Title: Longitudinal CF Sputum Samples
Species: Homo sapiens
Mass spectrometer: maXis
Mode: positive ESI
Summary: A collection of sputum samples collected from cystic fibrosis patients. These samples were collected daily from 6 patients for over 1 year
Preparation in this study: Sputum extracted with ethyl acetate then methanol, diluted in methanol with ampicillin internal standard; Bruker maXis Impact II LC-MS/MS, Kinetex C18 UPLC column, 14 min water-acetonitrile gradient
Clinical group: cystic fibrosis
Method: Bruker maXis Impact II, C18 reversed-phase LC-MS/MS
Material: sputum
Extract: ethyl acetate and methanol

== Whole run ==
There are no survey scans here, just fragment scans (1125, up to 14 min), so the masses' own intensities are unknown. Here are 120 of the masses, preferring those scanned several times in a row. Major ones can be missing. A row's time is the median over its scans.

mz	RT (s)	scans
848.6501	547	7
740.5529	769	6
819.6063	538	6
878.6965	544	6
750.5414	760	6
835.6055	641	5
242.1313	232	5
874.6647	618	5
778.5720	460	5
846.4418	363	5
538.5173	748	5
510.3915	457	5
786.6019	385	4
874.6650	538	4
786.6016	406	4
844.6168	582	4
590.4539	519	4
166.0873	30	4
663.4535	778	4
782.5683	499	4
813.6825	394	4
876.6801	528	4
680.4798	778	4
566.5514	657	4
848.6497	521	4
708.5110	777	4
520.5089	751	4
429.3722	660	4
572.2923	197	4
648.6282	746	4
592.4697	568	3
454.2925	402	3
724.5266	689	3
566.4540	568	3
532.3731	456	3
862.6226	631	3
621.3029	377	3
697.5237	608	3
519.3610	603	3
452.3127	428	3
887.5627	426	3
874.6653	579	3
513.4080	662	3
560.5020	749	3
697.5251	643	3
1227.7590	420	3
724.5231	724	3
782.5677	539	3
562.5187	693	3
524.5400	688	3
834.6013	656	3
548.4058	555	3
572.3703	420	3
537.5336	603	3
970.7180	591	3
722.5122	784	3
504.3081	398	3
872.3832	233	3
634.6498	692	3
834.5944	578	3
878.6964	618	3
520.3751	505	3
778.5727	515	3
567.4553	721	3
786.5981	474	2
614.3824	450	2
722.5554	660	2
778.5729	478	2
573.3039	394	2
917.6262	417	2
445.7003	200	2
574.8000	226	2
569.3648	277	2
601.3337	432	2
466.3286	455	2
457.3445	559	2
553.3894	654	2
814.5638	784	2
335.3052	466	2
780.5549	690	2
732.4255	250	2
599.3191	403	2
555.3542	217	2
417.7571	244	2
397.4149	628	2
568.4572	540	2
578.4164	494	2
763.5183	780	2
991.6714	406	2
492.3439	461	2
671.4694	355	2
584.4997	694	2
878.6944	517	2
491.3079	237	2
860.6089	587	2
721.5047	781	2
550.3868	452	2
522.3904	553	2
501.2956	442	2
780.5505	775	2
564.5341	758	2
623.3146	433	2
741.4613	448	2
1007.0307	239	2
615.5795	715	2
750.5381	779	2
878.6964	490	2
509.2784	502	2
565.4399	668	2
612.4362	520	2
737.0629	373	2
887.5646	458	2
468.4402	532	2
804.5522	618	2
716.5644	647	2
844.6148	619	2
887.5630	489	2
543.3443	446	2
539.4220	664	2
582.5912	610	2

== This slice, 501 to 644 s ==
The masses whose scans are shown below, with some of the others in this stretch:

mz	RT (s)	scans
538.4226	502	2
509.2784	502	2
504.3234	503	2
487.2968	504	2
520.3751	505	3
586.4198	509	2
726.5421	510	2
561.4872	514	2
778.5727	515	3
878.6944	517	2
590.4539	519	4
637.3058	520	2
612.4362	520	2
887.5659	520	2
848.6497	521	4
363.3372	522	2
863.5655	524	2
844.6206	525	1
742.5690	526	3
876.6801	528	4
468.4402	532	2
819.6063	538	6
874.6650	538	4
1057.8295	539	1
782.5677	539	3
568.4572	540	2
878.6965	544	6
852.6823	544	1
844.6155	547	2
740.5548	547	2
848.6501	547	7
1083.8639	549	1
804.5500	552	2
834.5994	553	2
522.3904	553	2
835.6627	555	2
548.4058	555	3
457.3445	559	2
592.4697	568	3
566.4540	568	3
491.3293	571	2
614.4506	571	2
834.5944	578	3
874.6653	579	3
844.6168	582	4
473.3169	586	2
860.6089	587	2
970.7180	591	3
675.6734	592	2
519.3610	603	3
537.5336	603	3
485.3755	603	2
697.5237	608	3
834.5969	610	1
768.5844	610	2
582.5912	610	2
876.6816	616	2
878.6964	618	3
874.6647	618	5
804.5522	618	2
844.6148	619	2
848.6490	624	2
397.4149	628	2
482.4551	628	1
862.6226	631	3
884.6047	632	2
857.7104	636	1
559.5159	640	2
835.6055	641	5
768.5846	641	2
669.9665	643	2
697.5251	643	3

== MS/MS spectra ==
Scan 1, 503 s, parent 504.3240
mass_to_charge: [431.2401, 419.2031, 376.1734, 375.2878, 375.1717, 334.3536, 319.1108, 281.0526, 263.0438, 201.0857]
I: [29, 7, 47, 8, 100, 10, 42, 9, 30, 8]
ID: Best ion formula, uncertain: C29H47NO4P+. This ion alone may not settle the call.
Peak assignments: 319.1108 C17H20O4P+; 375.1717 C21H28O4P+

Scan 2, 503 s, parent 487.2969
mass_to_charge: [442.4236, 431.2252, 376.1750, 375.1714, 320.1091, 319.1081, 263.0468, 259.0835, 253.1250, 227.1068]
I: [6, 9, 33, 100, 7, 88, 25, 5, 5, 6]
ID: Tentatively CC(C)(C)c1cc2c(c(C(C)(C)C)c1)OP(=O)(O)Oc1c(cc(C(C)(C)C)cc1C(C)(C)C)C2 (C29H43O4P, [M+H]+).
Peak assignments: 319.1081 C17H20O4P+; 375.1714 C21H28O4P+
Candidates for C29H43O4P [M+H]+, with the chance of each: CC(C)(C)c1cc2c(c(C(C)(C)C)c1)OP(=O)(O)Oc1c(cc(C(C)(C)C)cc1C(C)(C)C)C2, p=0.50; CC(C)(C)c1ccc2c(C(C)(C)C)c1Cc1c(C(C)(C)C)ccc(c1C(C)(C)C)OP(=O)(O)O2, p=0.04; COP1(=O)Oc2c(cc(C(C)(C)C)cc2C(C)(C)C)-c2cc(C(C)(C)C)cc(C(C)(C)C)c2O1, p=0.04; CC(C)(C)c1cc2c(c(C(C)(C)C)c1)Cc1c(cc(C(C)(C)C)cc1C(C)(C)C)OP(=O)(O)O2, p=0.04; none of these, p=0.38

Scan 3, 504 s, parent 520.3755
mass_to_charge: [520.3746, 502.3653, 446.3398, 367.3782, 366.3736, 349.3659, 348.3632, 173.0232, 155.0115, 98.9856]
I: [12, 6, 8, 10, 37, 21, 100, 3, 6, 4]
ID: Probably LPE O-22:2, C27H54NO6P, as [M+H]+.
Peak assignments: 348.3632 C24H46N+; 366.3736 C24H48NO+; 446.3398 C24H49NO4P+ (C3H6O2 lost); 502.3653 C27H53NO5P+ (H2O lost); 520.3746 C27H55NO6P+ precursor

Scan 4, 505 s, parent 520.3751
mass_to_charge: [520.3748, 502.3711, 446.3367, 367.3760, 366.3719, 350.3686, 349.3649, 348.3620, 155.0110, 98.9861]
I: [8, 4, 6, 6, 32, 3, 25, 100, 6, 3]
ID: Probably LPE O-22:2, C27H54NO6P, as [M+H]+.
Peak assignments: 348.3620 C24H46N+; 366.3719 C24H48NO+; 446.3367 C24H49NO4P+ (C3H6O2 lost); 502.3711 C27H53NO5P+ (H2O lost); 520.3748 C27H55NO6P+ precursor

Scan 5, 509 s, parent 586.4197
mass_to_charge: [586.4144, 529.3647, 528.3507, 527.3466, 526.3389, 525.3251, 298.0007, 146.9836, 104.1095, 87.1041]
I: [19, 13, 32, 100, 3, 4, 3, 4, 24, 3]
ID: Probably LPC O-22:1, C30H62NO6P, as [M+Na]+.
Peak assignments: 527.3466 C27H53NaO6P+ (C3H9N lost); 529.3647 C27H55NaO6P+ (C3H7N lost); 586.4144 C30H62NNaO6P+ precursor

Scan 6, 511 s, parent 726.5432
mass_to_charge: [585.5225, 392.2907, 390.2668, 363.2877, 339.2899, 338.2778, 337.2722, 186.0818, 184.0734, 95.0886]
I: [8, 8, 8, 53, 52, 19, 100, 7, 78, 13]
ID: Best ion formula, uncertain: C41H77NO7P+. Likely class: Glycerophospholipids.
Peak assignments: 337.2722 C21H37O3+; 339.2899 C21H39O3+; 363.2877 C23H39O3+; 390.2668 C23H36NO4+; 585.5225 C39H69O3+

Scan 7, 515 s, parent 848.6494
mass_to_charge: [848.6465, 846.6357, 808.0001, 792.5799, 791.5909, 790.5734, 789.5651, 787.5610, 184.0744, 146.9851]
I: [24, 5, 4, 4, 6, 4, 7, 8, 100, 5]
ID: A weak lead: PC O-42:6, C50H90NO7P, [M+H]+. A better scan would help confirm this.
Peak assignments: 146.9851 C4H4O4P+; 790.5734 C46H81NO7P+ (C4H10 lost); 791.5909 C47H84O7P+ (C3H7N lost); 848.6465 C50H91NO7P+ precursor

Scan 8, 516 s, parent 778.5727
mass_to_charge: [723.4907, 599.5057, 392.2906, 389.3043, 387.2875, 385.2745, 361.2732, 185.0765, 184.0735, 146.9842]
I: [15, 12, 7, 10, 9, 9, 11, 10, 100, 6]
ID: C45H81NO7P+; most likely C45H80NO7P as [M+H]+. No structure assigned.
Peak assignments: 146.9842 C4H4O4P+; 361.2732 C23H37O3+; 387.2875 C25H39O3+; 389.3043 C25H41O3+; 599.5057 C39H67O4+

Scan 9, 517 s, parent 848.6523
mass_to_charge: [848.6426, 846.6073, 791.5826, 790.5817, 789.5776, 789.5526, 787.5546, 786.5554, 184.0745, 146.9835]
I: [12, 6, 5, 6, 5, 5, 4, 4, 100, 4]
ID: A weak lead: PC O-42:6, C50H90NO7P, [M+H]+.
Peak assignments: 146.9835 C4H4O4P+; 789.5776 C47H82O7P+ (C3H9N lost); 790.5817 C46H81NO7P+ (C4H10 lost)

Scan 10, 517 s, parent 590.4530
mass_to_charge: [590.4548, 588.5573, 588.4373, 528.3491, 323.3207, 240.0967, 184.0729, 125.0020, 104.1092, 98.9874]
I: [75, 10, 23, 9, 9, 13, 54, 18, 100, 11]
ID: The ion is C32H65NO6P+.

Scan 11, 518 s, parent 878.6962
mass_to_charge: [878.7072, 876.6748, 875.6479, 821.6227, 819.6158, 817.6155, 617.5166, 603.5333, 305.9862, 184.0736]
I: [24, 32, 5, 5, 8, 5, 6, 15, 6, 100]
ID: Probably PC O-44:5, C52H96NO7P, as [M+H]+.

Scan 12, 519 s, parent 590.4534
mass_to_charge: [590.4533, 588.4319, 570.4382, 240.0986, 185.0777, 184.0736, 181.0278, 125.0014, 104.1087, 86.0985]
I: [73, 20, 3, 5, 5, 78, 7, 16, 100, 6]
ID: A weak lead: LPC O-24:2, C32H64NO6P, [M+H]+.
Peak assignments: 104.1087 C5H14NO+; 125.0014 C2H6O4P+; 240.0986 C8H19NO5P+; 590.4533 C32H65NO6P+ precursor

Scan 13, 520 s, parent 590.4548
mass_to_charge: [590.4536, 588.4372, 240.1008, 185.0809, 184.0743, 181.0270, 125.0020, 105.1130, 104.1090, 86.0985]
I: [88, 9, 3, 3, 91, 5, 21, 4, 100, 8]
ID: The ion is C32H65NO6P+. Likely class: Glycerophospholipids.

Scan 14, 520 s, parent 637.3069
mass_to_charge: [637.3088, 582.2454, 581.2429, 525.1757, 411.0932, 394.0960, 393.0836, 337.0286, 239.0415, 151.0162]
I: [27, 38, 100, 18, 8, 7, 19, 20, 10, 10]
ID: Best ion formula, uncertain: C33H51O8P2+.
Peak assignments: 393.0836 C15H23O8P2+; 525.1757 C25H35O8P2+; 581.2429 C29H43O8P2+ (C4H8 lost); 637.3088 C33H51O8P2+ precursor
Candidates for C33H50O8P2 [M+H]+, with the chance of each: CC(C)(C)c1ccc(OP2(=O)OCC3(CO2)COP(=O)(Oc2ccc(C(C)(C)C)cc2C(C)(C)C)OC3)c(C(C)(C)C)c1, p=0.27; none of these, p=0.73

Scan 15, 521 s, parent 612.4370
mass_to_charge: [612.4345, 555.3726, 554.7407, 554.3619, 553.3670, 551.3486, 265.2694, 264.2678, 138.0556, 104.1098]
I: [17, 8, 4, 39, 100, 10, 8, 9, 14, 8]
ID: Comes out with scan 12, and together they fit one molecule, C32H64NO6P, as [M+H]+ there and [M+Na]+ here. A weak lead: LPC O-24:2, C32H64NO6P, [M+Na]+. This ion alone may not settle the call.
Peak assignments: 138.0556 C7H8NO2+; 553.3670 C29H55NaO6P+ (C3H9N lost); 554.3619 C28H54NNaO6P+ (C4H10 lost); 555.3726 C29H57NaO6P+ (C3H7N lost); 612.4345 C32H64NNaO6P+ precursor

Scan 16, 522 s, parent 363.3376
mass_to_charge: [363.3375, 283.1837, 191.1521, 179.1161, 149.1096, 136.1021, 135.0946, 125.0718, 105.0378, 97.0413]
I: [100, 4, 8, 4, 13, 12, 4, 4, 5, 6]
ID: Low-mass fragments fit 97.0413 C4H5N2O+.

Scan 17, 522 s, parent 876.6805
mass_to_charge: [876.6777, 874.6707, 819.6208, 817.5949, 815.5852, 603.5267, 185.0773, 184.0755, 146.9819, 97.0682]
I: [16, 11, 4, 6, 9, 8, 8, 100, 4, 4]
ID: Probably PC O-44:6, C52H94NO7P, as [M+H]+.
Peak assignments: 819.6208 C49H88O7P+ (C3H7N lost)

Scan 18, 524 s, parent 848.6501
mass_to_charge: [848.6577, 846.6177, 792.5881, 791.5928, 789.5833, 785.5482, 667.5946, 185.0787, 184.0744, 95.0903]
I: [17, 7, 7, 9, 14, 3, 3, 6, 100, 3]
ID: A weak lead: PC O-42:6, C50H90NO7P, [M+H]+. A better scan would help confirm this.
Peak assignments: 789.5833 C47H82O7P+ (C3H9N lost); 791.5928 C47H84O7P+ (C3H7N lost); 792.5881 C46H83NO7P+ (C4H8 lost); 848.6577 C50H91NO7P+ precursor

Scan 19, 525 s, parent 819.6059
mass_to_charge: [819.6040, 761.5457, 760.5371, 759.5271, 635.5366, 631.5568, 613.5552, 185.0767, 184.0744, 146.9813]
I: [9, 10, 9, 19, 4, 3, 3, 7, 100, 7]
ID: Best ion formula, uncertain: C48H85NO7P+. What was isolated is the M+1 isotope of that ion.

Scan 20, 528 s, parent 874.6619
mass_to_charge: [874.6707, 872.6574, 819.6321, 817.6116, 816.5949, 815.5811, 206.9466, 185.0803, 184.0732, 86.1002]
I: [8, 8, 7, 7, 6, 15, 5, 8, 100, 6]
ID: C52H93NO7P+; most likely C52H92NO7P as [M+H]+. No structure assigned. A better scan would help confirm this.
Peak assignments: 185.0803 C9H13O4+; 816.5949 C48H83NO7P+ (C4H10 lost); 817.6116 C49H86O7P+ (C3H7N lost); 819.6321 C49H88O7P+ (C3H5N lost); 874.6707 C52H93NO7P+ precursor

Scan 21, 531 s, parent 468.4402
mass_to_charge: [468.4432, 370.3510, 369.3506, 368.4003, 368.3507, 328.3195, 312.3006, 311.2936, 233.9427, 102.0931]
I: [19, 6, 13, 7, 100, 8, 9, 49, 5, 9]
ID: [M+H]+ of C29H57NO3; a weak lead is CCCCCCCCCCCCCCCCCC(=O)OCCN1C(C)(C)CC(O)CC1(C)C or something close to it. Likely class: Fatty Acyls.
Peak assignments: 102.0931 C5H12NO+; 311.2936 C20H39O2+; 328.3195 C20H42NO2+; 368.3507 C23H46NO2+; 369.3506 C27H45+; 468.4432 C29H58NO3+ precursor

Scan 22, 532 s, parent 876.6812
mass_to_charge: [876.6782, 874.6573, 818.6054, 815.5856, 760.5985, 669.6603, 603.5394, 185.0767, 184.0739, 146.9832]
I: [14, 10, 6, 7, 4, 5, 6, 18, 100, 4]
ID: C52H95NO7P+; most likely C52H94NO7P as [M+H]+. No structure assigned.
Peak assignments: 146.9832 C4H4O4P+; 603.5394 C39H71O4+; 760.5985 C46H83NO5P+; 818.6054 C48H85NO7P+ (C4H10 lost); 876.6782 C52H95NO7P+ precursor

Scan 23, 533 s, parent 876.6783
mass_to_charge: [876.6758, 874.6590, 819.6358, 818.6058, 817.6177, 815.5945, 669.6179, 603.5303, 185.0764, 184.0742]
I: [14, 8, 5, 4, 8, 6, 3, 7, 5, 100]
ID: A weak lead: PC O-44:6, C52H94NO7P, [M+H]+.
Peak assignments: 817.6177 C49H86O7P+ (C3H9N lost); 819.6358 C49H88O7P+ (C3H7N lost); 876.6758 C52H95NO7P+ precursor

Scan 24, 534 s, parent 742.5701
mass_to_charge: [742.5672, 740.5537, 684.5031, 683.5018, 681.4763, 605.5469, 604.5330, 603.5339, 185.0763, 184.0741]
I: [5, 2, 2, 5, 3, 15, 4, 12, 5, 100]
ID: A weak lead: PC O-34:3, C42H80NO7P, [M+H]+. A better scan would help confirm this.
Peak assignments: 604.5330 C38H70NO4+; 683.5018 C39H72O7P+ (C3H9N lost); 742.5672 C42H81NO7P+ precursor

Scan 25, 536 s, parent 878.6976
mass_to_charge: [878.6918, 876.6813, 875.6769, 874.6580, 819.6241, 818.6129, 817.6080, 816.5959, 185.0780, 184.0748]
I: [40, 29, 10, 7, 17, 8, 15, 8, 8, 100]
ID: C52H97NO7P+; most likely C52H96NO7P as [M+H]+. No structure assigned.
Peak assignments: 819.6241 C49H88O7P+ (C3H9N lost); 878.6918 C52H97NO7P+ precursor

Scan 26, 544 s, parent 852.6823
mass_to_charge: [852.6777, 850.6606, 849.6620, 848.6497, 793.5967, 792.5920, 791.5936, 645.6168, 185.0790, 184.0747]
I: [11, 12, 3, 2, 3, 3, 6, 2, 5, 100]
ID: A weak lead: PC O-42:5, C50H92NO7P, [M+H]+. What was isolated is the M+2 isotope of that ion.

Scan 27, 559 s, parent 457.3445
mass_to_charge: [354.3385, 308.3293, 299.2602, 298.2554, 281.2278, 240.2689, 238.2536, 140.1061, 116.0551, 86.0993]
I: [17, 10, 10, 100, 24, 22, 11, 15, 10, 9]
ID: C25H49N2O3S+; most likely C25H48N2O3S as [M+H]+. No structure assigned. Likely class: Carboxylic acids and derivatives.
Peak assignments: 140.1061 C8H14NO+; 238.2536 C16H32N+; 240.2689 C16H34N+; 281.2278 C18H33S+; 298.2554 C18H36NS+; 308.3293 C21H42N+; 354.3385 C22H44NO2+

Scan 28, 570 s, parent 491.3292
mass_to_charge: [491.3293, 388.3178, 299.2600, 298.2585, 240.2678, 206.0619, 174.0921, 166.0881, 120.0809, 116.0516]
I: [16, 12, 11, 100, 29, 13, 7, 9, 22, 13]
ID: C28H47N2O3S+; most likely C28H46N2O3S as [M+H]+. No structure assigned. Likely class: Carboxylic acids and derivatives.
Peak assignments: 116.0516 C5H10NS+; 120.0809 C8H10N+; 174.0921 C11H12NO+; 240.2678 C16H34N+; 298.2585 C18H36NS+; 388.3178 C25H42NO2+; 491.3293 C28H47N2O3S+ precursor
Candidates for C28H46N2O3S [M+H]+, with the chance of each: CCCCCCCCCCCCCCCC1NC(C(=O)NC(Cc2ccccc2)C(=O)O)CS1 (in silico), p=0.19; none of these, p=0.81

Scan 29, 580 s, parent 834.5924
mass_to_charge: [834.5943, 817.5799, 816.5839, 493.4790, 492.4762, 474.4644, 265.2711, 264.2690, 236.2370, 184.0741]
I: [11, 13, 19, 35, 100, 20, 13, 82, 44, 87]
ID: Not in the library, but it fragments like Hex2Cer 34:1;O2 offset by -28.0313 = -C2H4. (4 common, 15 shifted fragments) Likely C44H83NO13, observed as [M+H]+. The formula is firmer than the structure.
Peak assignments: 236.2370 C16H30N+; 264.2690 C18H34N+; 474.4644 C32H60NO+; 492.4762 C32H62NO2+; 816.5839 C44H82NO12+ (H2O lost); 834.5943 C44H84NO13+ precursor

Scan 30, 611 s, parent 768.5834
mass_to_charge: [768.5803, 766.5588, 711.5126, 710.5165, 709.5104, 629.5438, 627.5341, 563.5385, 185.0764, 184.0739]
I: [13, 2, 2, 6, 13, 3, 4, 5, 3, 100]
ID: Level 4: C42H84NNaO7P+.
Peak assignments: 709.5104 C39H75NaO7P+ (C3H9N lost); 768.5803 C42H84NNaO7P+ precursor

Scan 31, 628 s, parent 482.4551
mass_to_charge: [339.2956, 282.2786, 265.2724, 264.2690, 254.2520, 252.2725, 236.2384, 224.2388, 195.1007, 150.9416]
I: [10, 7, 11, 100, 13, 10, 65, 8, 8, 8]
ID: ceramide; Cer 30:1;O2; C30H59NO3; [M+H]+.
Peak assignments: 224.2388 C15H30N+; 236.2384 C16H30N+; 264.2690 C18H34N+; 282.2786 C18H36NO+

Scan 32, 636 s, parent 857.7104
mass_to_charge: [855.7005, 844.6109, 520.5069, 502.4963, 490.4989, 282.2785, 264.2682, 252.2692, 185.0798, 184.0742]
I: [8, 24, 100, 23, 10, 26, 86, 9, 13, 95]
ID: A weak lead: PC O-42:2, C50H98NO7P, [M+H]+. What was isolated is the M+1 isotope of that ion.

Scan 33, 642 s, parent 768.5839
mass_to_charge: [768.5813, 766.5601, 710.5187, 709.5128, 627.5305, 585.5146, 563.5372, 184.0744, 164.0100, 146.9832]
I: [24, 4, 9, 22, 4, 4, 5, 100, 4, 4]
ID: Level 4: C42H84NO7P | [M+Na]+.
Peak assignments: 709.5128 C39H75NaO7P+ (C3H9N lost); 768.5813 C42H84NNaO7P+ precursor

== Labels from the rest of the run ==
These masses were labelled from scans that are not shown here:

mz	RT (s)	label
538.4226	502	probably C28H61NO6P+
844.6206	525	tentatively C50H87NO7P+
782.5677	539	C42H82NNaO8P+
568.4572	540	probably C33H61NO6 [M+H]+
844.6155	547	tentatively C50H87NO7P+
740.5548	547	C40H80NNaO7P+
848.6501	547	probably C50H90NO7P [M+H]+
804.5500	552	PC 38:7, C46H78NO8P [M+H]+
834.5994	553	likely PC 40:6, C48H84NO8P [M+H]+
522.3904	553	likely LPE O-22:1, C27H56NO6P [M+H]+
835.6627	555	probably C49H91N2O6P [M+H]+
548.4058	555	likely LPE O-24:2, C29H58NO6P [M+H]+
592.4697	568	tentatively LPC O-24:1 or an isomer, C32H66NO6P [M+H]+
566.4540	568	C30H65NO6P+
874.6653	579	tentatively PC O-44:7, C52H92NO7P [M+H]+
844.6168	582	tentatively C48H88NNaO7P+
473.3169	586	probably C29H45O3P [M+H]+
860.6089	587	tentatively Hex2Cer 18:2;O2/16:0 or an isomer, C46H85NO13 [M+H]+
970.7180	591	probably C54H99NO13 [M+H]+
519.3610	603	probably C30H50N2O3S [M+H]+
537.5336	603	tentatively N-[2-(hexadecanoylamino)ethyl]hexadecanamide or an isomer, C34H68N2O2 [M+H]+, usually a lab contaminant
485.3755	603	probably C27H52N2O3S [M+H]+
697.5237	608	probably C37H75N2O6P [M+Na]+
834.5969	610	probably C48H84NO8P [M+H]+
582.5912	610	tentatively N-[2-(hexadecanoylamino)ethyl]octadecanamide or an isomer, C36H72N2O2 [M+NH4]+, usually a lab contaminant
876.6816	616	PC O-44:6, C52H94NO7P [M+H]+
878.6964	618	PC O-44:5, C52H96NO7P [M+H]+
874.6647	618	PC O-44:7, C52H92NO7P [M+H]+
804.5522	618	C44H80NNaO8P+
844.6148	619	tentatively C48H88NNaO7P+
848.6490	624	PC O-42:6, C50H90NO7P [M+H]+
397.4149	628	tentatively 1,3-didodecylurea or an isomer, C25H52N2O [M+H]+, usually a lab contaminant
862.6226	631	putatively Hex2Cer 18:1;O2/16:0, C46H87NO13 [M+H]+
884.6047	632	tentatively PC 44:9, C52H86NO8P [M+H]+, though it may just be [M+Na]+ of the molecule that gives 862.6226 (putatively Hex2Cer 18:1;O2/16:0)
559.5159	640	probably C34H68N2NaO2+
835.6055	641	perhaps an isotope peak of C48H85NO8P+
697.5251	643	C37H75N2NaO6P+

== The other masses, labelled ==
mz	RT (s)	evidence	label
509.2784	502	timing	probably [M+Na]+ of the molecule that gives 487.2968 (C29H43O4P), usually a lab contaminant
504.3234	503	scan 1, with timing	probably [M+NH4]+ of the molecule that gives 487.2968 (C29H43O4P), usually a lab contaminant
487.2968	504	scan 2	tentatively CC(C)(C)c1cc2c(c(C(C)(C)C)c1)OP(=O)(O)Oc1c(cc(C(C)(C)C)cc1C(C)(C)C)C2, C29H43O4P [M+H]+, usually a lab contaminant
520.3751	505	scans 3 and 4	likely LPE O-22:2, C27H54NO6P [M+H]+
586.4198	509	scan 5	likely LPC O-22:1, C30H62NO6P [M+Na]+
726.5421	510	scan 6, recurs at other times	tentatively C41H77NO7P+ (perhaps background, or a peak's tail)
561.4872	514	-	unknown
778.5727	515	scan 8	probably C45H80NO7P [M+H]+
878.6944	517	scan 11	likely PC O-44:5, C52H96NO7P [M+H]+
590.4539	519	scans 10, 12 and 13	tentatively LPC O-24:2, C32H64NO6P [M+H]+
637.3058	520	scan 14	tentatively C33H51O8P2+
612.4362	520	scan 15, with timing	probably [M+Na]+ of the molecule that gives 590.4539 (tentatively LPC O-24:2)
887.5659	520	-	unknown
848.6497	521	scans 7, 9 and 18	tentatively PC O-42:6, C50H90NO7P [M+H]+
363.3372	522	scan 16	unknown
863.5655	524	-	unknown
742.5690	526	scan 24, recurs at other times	tentatively PC O-34:3, C42H80NO7P [M+H]+ (perhaps background, or a peak's tail)
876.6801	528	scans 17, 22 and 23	likely PC O-44:6, C52H94NO7P [M+H]+
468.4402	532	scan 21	tentatively CCCCCCCCCCCCCCCCCC(=O)OCCN1C(C)(C)CC(O)CC1(C)C or an isomer, C29H57NO3 [M+H]+, usually a lab contaminant
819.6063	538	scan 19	perhaps an isotope peak of C48H85NO7P+
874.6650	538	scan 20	probably C52H92NO7P [M+H]+
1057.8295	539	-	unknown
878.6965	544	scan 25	probably C52H96NO7P [M+H]+
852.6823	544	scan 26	perhaps an isotope peak of C50H93NO7P+
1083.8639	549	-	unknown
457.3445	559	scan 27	probably C25H48N2O3S [M+H]+
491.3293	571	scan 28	probably C28H46N2O3S [M+H]+
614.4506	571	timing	probably [M+Na]+ of the molecule that gives 592.4697 (tentatively LPC O-24:1 or an isomer)
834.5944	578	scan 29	probably C44H83NO13 [M+H]+
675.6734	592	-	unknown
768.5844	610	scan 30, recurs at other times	C42H84NNaO7P+ (perhaps background, or a peak's tail)
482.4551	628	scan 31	Cer 30:1;O2, C30H59NO3 [M+H]+
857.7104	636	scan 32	perhaps an isotope peak of C50H99NO7P+
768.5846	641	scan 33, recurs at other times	probably C42H84NO7P [M+Na]+ (perhaps background, or a peak's tail)
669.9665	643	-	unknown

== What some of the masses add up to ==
- At 504 s, 3 masses probably come from one molecule, tentatively CC(C)(C)c1cc2c(c(C(C)(C)C)c1)OP(=O)(O)Oc1c(cc(C(C)(C)C)cc1C(C)(C)C)C2 (C29H43O4P), usually a lab contaminant: 487.2968 [M+H]+, 509.2784 [M+Na]+ and 504.3234 [M+NH4]+.
- At 519 s, 2 masses probably come from one molecule, tentatively LPC O-24:2 (C32H64NO6P): 590.4539 [M+H]+ and 612.4362 [M+Na]+.
- At 568 s, 2 masses probably come from one molecule, tentatively LPC O-24:1 or an isomer (C32H66NO6P): 592.4697 [M+H]+ and 614.4506 [M+Na]+.